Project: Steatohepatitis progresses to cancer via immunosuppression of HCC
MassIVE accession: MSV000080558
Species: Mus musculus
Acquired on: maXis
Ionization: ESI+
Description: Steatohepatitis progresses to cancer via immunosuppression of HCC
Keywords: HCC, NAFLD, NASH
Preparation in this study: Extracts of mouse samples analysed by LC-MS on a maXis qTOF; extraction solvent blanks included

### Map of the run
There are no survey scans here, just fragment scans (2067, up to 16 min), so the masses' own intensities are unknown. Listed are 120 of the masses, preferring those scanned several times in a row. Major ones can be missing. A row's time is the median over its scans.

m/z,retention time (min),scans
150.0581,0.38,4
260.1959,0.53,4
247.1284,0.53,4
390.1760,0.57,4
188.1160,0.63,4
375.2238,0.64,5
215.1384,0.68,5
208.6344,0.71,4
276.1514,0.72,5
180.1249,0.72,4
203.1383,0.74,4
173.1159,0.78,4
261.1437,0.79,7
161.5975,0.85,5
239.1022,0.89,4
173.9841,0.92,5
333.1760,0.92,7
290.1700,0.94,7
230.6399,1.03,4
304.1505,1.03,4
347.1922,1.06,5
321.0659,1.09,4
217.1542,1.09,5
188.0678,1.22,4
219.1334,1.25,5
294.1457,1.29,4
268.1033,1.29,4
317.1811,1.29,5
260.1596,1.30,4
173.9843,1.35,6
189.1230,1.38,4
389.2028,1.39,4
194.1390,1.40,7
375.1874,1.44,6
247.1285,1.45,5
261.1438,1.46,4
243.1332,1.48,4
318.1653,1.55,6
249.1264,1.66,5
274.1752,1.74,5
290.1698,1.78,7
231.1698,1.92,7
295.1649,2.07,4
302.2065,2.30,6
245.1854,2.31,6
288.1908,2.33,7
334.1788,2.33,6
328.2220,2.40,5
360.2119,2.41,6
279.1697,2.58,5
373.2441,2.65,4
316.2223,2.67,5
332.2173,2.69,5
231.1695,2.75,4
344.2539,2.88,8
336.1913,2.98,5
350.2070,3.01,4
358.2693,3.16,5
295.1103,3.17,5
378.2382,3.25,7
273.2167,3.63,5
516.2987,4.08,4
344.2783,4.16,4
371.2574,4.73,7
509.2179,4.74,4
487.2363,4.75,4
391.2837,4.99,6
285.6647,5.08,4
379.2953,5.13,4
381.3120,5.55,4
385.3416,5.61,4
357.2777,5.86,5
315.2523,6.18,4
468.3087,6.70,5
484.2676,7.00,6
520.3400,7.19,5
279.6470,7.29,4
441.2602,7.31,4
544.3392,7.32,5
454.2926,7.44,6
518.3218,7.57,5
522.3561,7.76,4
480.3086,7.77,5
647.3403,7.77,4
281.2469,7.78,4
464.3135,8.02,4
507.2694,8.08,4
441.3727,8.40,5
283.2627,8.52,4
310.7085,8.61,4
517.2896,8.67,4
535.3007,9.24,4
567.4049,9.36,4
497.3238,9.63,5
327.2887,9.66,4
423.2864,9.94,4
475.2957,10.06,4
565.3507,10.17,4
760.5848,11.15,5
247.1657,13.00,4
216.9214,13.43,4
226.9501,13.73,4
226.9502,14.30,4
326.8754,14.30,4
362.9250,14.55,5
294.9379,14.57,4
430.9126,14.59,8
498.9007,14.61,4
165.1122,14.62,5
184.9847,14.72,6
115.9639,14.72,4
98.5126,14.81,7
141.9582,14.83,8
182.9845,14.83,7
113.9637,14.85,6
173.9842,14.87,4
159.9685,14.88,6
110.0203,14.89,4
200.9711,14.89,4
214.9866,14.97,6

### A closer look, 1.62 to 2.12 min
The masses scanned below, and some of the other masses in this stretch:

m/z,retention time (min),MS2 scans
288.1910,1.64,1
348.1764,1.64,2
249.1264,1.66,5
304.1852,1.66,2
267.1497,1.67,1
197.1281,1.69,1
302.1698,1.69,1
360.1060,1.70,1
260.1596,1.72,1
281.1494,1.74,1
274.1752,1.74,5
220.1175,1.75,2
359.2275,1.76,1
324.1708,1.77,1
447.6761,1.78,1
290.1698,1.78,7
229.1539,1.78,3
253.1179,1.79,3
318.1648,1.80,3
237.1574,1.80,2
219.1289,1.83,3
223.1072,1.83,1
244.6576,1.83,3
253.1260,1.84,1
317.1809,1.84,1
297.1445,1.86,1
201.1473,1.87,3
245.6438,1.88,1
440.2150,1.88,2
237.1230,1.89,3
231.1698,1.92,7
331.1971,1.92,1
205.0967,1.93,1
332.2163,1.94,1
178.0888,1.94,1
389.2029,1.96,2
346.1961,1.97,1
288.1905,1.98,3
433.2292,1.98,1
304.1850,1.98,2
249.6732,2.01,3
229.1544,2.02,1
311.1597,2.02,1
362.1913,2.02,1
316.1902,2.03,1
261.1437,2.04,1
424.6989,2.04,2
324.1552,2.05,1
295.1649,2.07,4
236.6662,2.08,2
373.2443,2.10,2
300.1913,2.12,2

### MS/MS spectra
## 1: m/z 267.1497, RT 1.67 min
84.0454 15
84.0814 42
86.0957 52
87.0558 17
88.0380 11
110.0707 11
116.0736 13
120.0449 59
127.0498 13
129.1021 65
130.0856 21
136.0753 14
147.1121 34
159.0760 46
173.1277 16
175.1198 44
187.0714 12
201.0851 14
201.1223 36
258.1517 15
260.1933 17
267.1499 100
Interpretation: Low-mass fragments fit 147.1121 C6H15N2O2+, 129.1021 C6H13N2O+, 87.0558 C3H7N2O+, 86.0957 C5H12N+, 84.0814 C5H10N+. Often a marker: 86.0957 (leucine or isoleucine immonium), 84.0814 (lysine or pipecolate immonium); isomers are possible. Candidate ion formulas, none certain: C17H19N2O+, score 0.13. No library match.

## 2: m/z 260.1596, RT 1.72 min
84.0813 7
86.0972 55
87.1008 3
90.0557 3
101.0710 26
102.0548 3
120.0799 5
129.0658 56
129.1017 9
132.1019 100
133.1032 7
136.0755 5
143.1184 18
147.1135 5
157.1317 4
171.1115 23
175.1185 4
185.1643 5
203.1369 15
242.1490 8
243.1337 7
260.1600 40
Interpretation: Likely formula C11H21N3O4 ([M+H]+, ion C11H22N3O4+). Class: Carboxylic acids and derivatives.
Annotated peaks:
- 84.0813 = C5H10N+ (C6H12N2O4 lost)
- 86.0972 = C5H12N+ (C6H10N2O4 lost)
- 101.0710 = C4H9N2O+ (C7H13NO3 lost)
- 120.0799 = C8H10N+
- 129.0658 = C5H9N2O2+ (C6H13NO2 lost)
- 129.1017 = C6H13N2O+ (C5H9NO3 lost)
- 132.1019 = C6H14NO2+ (C5H8N2O2 lost)
- 136.0755 = C8H10NO+
- 143.1184 = C7H15N2O+ (C4H7NO3 lost)
- 171.1115 = C8H15N2O2+ (C3H7NO2 lost)
- 185.1643 = C10H21N2O+ (CHNO3 lost)
- 242.1490 = C11H20N3O3+ (H2O lost)
- 243.1337 = C11H19N2O4+ (NH3 lost)
- 260.1600 = precursor

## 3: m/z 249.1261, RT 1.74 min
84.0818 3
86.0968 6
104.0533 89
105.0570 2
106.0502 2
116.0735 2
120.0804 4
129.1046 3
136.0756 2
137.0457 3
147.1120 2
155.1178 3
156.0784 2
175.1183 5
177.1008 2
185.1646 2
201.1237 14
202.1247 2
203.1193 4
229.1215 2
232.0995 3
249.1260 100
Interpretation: Tentative: met-val (C10H20N2O3S, [M+H]+), CSCCC(N)C(=O)NC(C(=O)O)C(C)C, or a close isomer.
Annotated peaks:
- 86.0968 = C5H12N+ (C5H9NO3S lost)
- 104.0533 = C4H10NS+ (C6H11NO3 lost)
- 120.0804 = C8H10N+
- 136.0756 = C8H10NO+
- 155.1178 = C8H15N2O+ (C2H6O2S lost)
- 201.1237 = C9H17N2O3+ (CH4S lost)
- 232.0995 = C10H18NO3S+ (NH3 lost)
- 249.1260 = precursor

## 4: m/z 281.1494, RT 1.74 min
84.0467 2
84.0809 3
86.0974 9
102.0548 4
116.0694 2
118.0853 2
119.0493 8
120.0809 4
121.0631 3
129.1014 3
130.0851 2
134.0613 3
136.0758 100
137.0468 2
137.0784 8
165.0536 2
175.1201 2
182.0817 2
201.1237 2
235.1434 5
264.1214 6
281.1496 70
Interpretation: Likely formula C14H20N2O4 ([M+H]+, ion C14H21N2O4+). Class: Carboxylic acids and derivatives.
Annotated peaks:
- 119.0493 = C8H7O+ (C6H14N2O3 lost)
- 120.0809 = C8H10N+ (C6H11NO4 lost)
- 136.0758 = C8H10NO+ (C6H11NO3 lost)
- 235.1434 = C13H19N2O2+ (CH2O2 lost)
- 264.1214 = C14H18NO4+ (NH3 lost)
- 281.1496 = precursor
Chance of each structure for C14H20N2O4 [M+H]+:
- Tyrosyl-Valine, CC(C)C(NC(=O)C(N)Cc1ccc(O)cc1)C(=O)O: 0.31
- not listed: 0.69

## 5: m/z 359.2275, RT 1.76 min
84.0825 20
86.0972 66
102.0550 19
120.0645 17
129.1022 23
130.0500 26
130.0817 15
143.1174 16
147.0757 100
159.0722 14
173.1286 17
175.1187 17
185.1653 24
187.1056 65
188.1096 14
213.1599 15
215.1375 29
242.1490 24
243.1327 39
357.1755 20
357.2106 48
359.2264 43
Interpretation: Likely formula C16H30N4O5 ([M+H]+, ion C16H31N4O5+).
Annotated peaks:
- 86.0972 = C5H12N+
- 102.0550 = C4H8NO2+
- 120.0645 = C4H10NO3+
- 129.1022 = C6H13N2O+
- 130.0500 = C5H8NO3+
- 143.1174 = C7H15N2O+
- 147.0757 = C5H11N2O3+
- 173.1286 = C8H17N2O2+ (C8H14N2O3 lost)
- 175.1187 = C6H15N4O2+ (C10H16O3 lost)
- 185.1653 = C10H21N2O+ (C6H10N2O4 lost)
- 213.1599 = C11H21N2O2+ (C5H10N2O3 lost)
- 215.1375 = C10H19N2O3+ (C6H12N2O2 lost)
- 242.1490 = C11H20N3O3+ (C5H11NO2 lost)
- 243.1327 = C11H19N2O4+ (C5H12N2O lost)
- 359.2264 = precursor

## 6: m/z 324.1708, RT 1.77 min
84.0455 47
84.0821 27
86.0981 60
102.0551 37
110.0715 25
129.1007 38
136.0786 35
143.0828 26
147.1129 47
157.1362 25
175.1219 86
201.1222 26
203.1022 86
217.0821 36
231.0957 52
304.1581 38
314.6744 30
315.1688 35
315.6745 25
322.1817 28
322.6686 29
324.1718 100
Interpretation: Low-mass fragments fit 102.0551 C4H8NO2+. No formula scored well. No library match.

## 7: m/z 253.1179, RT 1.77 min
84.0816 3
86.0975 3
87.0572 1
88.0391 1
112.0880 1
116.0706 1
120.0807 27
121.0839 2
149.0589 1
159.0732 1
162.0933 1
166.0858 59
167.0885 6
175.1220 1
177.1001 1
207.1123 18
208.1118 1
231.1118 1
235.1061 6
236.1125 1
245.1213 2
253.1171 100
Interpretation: C12H16N2O4, [M+H]+: Ser-phe or an isomer (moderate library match). NC(CO)C(=O)NC(Cc1ccccc1)C(=O)O.
Annotated peaks:
- 88.0391 = C3H6NO2+ (C9H11NO2 lost)
- 120.0807 = C8H10N+ (C4H7NO4 lost)
- 149.0589 = C9H9O2+ (C3H8N2O2 lost)
- 166.0858 = C9H12NO2+ (C3H5NO2 lost)
- 207.1123 = C11H15N2O2+ (CH2O2 lost)
- 235.1061 = C12H15N2O3+ (H2O lost)
- 253.1171 = precursor

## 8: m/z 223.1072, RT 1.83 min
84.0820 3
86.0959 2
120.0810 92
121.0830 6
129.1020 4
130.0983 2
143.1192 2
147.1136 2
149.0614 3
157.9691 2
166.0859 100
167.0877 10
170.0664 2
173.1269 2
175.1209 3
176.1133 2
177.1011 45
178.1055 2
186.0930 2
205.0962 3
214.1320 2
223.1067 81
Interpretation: [M+H]+, C11H14N2O3, C(=O)(O)C(Cc1ccccc1)NC(=O)CN, Glycyl-L-phenylalanine [level 2] Stereochemistry is not determined. Belongs to Organic acids and derivatives / Carboxylic acids and derivatives.
Annotated peaks:
- 120.0810 = C8H10N+ phenylalanine immonium
- 166.0859 = C9H12NO2+ (piece *NC(Cc1ccccc1)C(=O)O)
- 177.1011 = C10H13N2O+ (CH2O2 lost)
- 205.0962 = C11H13N2O2+ (H2O lost)
- 223.1067 = precursor

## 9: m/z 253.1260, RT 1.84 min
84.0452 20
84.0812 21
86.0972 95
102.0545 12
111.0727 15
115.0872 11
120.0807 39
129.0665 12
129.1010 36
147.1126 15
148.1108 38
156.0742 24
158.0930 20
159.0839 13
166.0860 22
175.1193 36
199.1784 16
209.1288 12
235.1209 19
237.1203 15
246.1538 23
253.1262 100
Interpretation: Low-mass fragments fit 147.1126 C6H15N2O2+, 115.0872 C5H11N2O+, 102.0545 C4H8NO2+, 86.0972 C5H12N+, 84.0812 C5H10N+. Often a marker: 86.0972 (leucine or isoleucine immonium), 84.0812 (lysine or pipecolate immonium); isomers are possible. No formula scored well. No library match.

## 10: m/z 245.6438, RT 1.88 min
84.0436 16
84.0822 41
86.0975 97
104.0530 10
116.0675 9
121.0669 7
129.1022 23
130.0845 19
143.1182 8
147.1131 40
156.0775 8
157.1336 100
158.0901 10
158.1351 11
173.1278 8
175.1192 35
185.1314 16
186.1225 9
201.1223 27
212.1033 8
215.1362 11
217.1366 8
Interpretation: No formula scored well. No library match.

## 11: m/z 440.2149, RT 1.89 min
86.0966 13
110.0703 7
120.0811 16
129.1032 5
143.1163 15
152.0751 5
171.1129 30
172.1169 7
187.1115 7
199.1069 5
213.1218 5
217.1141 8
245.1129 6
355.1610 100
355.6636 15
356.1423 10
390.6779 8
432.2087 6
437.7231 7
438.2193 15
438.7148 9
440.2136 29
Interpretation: Low-mass fragments fit 120.0811 C8H10N+, 110.0703 C5H8N3+, 86.0966 C5H12N+. Often a marker: 120.0811 (phenylalanine immonium); isomers are possible. No formula scored well. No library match.

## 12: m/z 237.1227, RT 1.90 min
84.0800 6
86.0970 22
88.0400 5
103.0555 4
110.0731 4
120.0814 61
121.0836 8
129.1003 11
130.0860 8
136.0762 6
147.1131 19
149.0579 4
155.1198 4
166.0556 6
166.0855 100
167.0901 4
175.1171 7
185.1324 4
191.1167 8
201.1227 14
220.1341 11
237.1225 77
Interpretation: Ion formula C12H17N2O3+; adduct and structure open. Class: Carboxylic acids and derivatives.
Annotated peaks:
- 84.0800 = C5H10N+ (C7H7NO3 lost)
- 86.0970 = C5H12N+ (C7H5NO3 lost)
- 88.0400 = C3H6NO2+ (C9H11NO lost)
- 120.0814 = C8H10N+ (C4H7NO3 lost)
- 130.0860 = C6H12NO2+ (C6H5NO lost)
- 136.0762 = C8H10NO+ (C4H7NO2 lost)
- 166.0855 = C9H12NO2+ (C3H5NO lost)
- 191.1167 = C11H15N2O+ (CH2O2 lost)
- 237.1225 = precursor

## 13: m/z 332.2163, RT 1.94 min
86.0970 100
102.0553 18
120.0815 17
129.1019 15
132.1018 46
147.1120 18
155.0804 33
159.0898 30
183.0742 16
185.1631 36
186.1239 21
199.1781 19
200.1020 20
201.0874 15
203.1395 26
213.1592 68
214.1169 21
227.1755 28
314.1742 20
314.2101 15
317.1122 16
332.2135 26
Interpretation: Likely formula C15H29N3O5 ([M+H]+, ion C15H30N3O5+).
Annotated peaks:
- 86.0970 = C5H12N+
- 102.0553 = C4H8NO2+
- 120.0815 = C8H10N+
- 129.1019 = C6H13N2O+
- 132.1018 = C6H14NO2+
- 147.1120 = C6H15N2O2+ (C9H15NO3 lost)
- 155.0804 = C7H11N2O2+ (C8H19NO3 lost)
- 186.1239 = C8H16N3O2+ (C7H14O3 lost)
- 200.1020 = C8H14N3O3+ (C7H16O2 lost)
- 201.0874 = C8H13N2O4+ (C7H17NO lost)
- 203.1395 = C9H19N2O3+ (C6H11NO2 lost)
- 213.1592 = C11H21N2O2+ (C4H9NO3 lost)
- 227.1755 = C12H23N2O2+ (C3H7NO3 lost)
- 332.2135 = precursor

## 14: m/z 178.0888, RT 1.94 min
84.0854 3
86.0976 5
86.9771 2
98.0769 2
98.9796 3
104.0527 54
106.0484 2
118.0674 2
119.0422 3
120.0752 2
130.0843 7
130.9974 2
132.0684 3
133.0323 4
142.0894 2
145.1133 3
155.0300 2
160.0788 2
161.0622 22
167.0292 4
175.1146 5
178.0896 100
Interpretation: Likely formula C7H15NO2S ([M+H]+, ion C7H16NO2S+). This scan alone may not settle the call.
Annotated peaks:
- 104.0527 = C4H10NS+ (C3H6O2 lost)
- 118.0674 = C5H12NS+ (C2H4O2 lost)
- 133.0323 = C5H9O2S+ (C2H7N lost)
- 161.0622 = C7H13O2S+ (NH3 lost)
- 178.0896 = precursor
Chance of each structure for C7H15NO2S [M+H]+:
- Methionine ethyl ester, CCOC(=O)C(N)CCSC: 0.40
- not listed: 0.60

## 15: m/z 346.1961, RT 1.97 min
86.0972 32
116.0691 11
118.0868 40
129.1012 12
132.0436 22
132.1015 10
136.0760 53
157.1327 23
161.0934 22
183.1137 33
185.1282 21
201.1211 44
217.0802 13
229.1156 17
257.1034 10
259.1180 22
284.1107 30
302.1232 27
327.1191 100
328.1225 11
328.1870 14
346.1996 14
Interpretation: Best ion formula, uncertain: C15H28N3O6+. This scan alone may not settle the call.

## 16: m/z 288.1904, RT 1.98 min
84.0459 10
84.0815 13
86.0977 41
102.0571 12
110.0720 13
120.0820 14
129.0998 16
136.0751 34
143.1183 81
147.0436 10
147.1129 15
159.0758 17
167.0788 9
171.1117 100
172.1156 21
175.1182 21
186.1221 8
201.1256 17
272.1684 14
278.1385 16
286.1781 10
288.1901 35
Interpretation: Likely formula C13H25N3O4 ([M+H]+, ion C13H26N3O4+).
Annotated peaks:
- 84.0815 = C5H10N+
- 136.0751 = C8H10NO+
- 143.1183 = C7H15N2O+ (C6H11NO3 lost)
- 147.0436 = C9H7O2+
- 147.1129 = C6H15N2O2+ (C7H11NO2 lost)
- 159.0758 = C6H11N2O3+ (C7H15NO lost)
- 171.1117 = C8H15N2O2+ (C5H11NO2 lost)
- 201.1256 = C12H15N3+•
- 288.1901 = precursor
Chance of each structure for C13H25N3O4 [M+H]+:
- Gly-Leu-Val, CC(C)CC(NC(=O)CN)C(=O)NC(C(=O)O)C(C)C: 0.06
- Gly-Ile-Val, CCC(C)C(NC(=O)CN)C(=O)NC(C(=O)O)C(C)C: 0.04
- not listed: 0.90

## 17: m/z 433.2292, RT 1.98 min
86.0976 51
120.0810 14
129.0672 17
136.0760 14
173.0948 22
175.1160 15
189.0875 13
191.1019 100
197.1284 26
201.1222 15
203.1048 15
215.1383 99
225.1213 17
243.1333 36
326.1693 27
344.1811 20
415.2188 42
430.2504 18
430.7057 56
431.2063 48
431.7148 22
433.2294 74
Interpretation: Best ion formula, uncertain: C18H33N4O8+.
Annotated peaks:
- 120.0810 = C8H10N+
- 136.0760 = C8H10NO+
- 189.0875 = C7H13N2O4+
- 191.1019 = C7H15N2O4+
- 197.1284 = C10H17N2O2+
- 201.1222 = C9H17N2O3+
- 203.1048 = C11H13N3O+•
- 215.1383 = C10H19N2O3+
- 243.1333 = C11H19N2O4+ (C7H14N2O4 lost)
- 326.1693 = C15H24N3O5+ (C3H9NO3 lost)
- 344.1811 = C15H26N3O6+ (C3H7NO2 lost)
- 415.2188 = C18H31N4O7+ (H2O lost)
- 433.2294 = precursor

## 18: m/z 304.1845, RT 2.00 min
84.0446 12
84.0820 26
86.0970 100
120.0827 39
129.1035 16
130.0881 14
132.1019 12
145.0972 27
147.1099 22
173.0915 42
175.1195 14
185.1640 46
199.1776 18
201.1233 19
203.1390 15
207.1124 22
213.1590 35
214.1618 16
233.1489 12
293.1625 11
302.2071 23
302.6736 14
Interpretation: Likely formula C13H25N3O5 ([M+H]+, ion C13H26N3O5+). This scan alone may not settle the call.
Annotated peaks:
- 84.0446 = C4H6NO+
- 86.0970 = C5H12N+
- 132.1019 = C6H14NO2+ (C7H12N2O3 lost)
- 145.0972 = C6H13N2O2+ (C7H13NO3 lost)
- 173.0915 = C7H13N2O3+ (C6H13NO2 lost)
- 185.1640 = C10H21N2O+ (C3H5NO4 lost)
- 201.1233 = C9H17N2O3+ (C4H9NO2 lost)
- 203.1390 = C9H19N2O3+ (C4H7NO2 lost)
- 207.1124 = C11H15N2O2+
- 213.1590 = C11H21N2O2+ (C2H5NO3 lost)
- 233.1489 = C10H21N2O4+ (C3H5NO lost)

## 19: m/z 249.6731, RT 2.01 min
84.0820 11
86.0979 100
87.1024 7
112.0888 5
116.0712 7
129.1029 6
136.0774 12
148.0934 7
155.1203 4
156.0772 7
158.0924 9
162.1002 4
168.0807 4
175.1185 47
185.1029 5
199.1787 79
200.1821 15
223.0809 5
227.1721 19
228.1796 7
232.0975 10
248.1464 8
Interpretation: No formula scored well. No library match.

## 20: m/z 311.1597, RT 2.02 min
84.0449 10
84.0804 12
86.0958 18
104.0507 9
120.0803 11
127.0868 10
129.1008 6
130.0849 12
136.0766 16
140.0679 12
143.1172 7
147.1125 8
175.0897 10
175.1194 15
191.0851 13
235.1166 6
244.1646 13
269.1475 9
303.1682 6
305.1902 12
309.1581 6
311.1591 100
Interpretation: Best ion formula, uncertain: C15H23N2O5+. This spectrum alone may not be enough to confirm it.

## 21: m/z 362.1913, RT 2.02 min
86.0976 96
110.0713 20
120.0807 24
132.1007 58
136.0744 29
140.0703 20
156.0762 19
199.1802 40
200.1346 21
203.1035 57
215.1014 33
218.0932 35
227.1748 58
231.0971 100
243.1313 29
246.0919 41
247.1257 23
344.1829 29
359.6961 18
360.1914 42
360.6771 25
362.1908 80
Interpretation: Likely formula C15H27N3O7 ([M+H]+, ion C15H28N3O7+). This scan alone may not settle the call.
Annotated peaks:
- 110.0713 = C5H8N3+
- 120.0807 = C8H10N+
- 132.1007 = C6H14NO2+
- 136.0744 = C8H10NO+
- 140.0703 = C7H10NO2+
- 156.0762 = C6H10N3O2+
- 199.1802 = C11H23N2O+ (C4H5NO6 lost)
- 215.1014 = C9H15N2O4+ (C6H13NO3 lost)
- 218.0932 = C13H14O3+•
- 227.1748 = C12H23N2O2+ (C3H5NO5 lost)
- 231.0971 = C9H15N2O5+ (C6H13NO2 lost)
- 344.1829 = C15H26N3O6+ (H2O lost)
- 362.1908 = precursor

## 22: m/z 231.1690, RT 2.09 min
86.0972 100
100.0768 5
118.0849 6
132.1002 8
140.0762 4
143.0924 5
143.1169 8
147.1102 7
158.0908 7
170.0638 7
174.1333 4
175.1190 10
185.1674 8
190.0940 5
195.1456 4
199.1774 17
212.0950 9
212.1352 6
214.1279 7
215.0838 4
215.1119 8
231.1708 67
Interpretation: Best ion formula, uncertain: C11H23N2O3+. Class: Carboxylic acids and derivatives.
Annotated peaks:
- 86.0972 = C5H12N+ (C6H11NO3 lost)
- 143.1169 = C7H15N2O+ (C4H8O2 lost)
- 231.1708 = precursor

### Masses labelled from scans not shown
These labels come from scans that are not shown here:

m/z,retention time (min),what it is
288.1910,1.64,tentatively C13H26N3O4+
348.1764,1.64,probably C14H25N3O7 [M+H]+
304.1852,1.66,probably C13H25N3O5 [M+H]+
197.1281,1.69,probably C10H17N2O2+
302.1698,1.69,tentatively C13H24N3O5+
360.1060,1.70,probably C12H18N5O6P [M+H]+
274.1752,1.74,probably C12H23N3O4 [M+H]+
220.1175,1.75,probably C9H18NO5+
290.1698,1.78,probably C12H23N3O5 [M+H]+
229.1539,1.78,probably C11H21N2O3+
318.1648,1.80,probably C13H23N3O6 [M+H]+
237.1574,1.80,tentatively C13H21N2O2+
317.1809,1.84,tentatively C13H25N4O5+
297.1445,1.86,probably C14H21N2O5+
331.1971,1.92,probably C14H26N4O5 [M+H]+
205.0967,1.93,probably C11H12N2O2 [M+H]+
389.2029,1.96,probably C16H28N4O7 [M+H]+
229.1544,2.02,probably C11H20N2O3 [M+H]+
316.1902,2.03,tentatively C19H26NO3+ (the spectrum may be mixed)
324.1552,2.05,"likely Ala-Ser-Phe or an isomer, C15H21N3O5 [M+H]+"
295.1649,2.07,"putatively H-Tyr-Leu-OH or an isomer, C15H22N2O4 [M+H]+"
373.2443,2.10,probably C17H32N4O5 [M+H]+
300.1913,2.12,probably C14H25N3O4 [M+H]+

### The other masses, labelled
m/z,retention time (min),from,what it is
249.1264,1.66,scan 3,"tentatively met-val or an isomer, C10H20N2O3S [M+H]+"
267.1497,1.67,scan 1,no label
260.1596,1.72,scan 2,probably C11H21N3O4 [M+H]+
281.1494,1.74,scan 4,probably C14H20N2O4 [M+H]+
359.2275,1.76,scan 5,probably C16H30N4O5 [M+H]+
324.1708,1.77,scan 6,no label
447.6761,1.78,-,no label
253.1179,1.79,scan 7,"tentatively Ser-phe or an isomer, C12H16N2O4 [M+H]+"
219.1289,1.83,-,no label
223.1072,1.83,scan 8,"putatively Glycyl-L-phenylalanine, C11H14N2O3 [M+H]+"
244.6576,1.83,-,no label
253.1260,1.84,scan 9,no label
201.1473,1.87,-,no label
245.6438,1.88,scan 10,no label
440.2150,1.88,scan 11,no label
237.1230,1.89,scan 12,C12H17N2O3+
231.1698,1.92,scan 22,tentatively C11H23N2O3+
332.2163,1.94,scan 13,probably C15H29N3O5 [M+H]+
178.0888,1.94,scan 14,probably C7H15NO2S [M+H]+
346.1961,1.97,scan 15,tentatively C15H28N3O6+
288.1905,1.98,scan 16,probably C13H25N3O4 [M+H]+
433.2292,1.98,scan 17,tentatively C18H33N4O8+
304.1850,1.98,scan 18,probably C13H25N3O5 [M+H]+
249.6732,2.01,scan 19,no label
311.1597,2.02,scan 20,tentatively C15H23N2O5+
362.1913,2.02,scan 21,probably C15H27N3O7 [M+H]+
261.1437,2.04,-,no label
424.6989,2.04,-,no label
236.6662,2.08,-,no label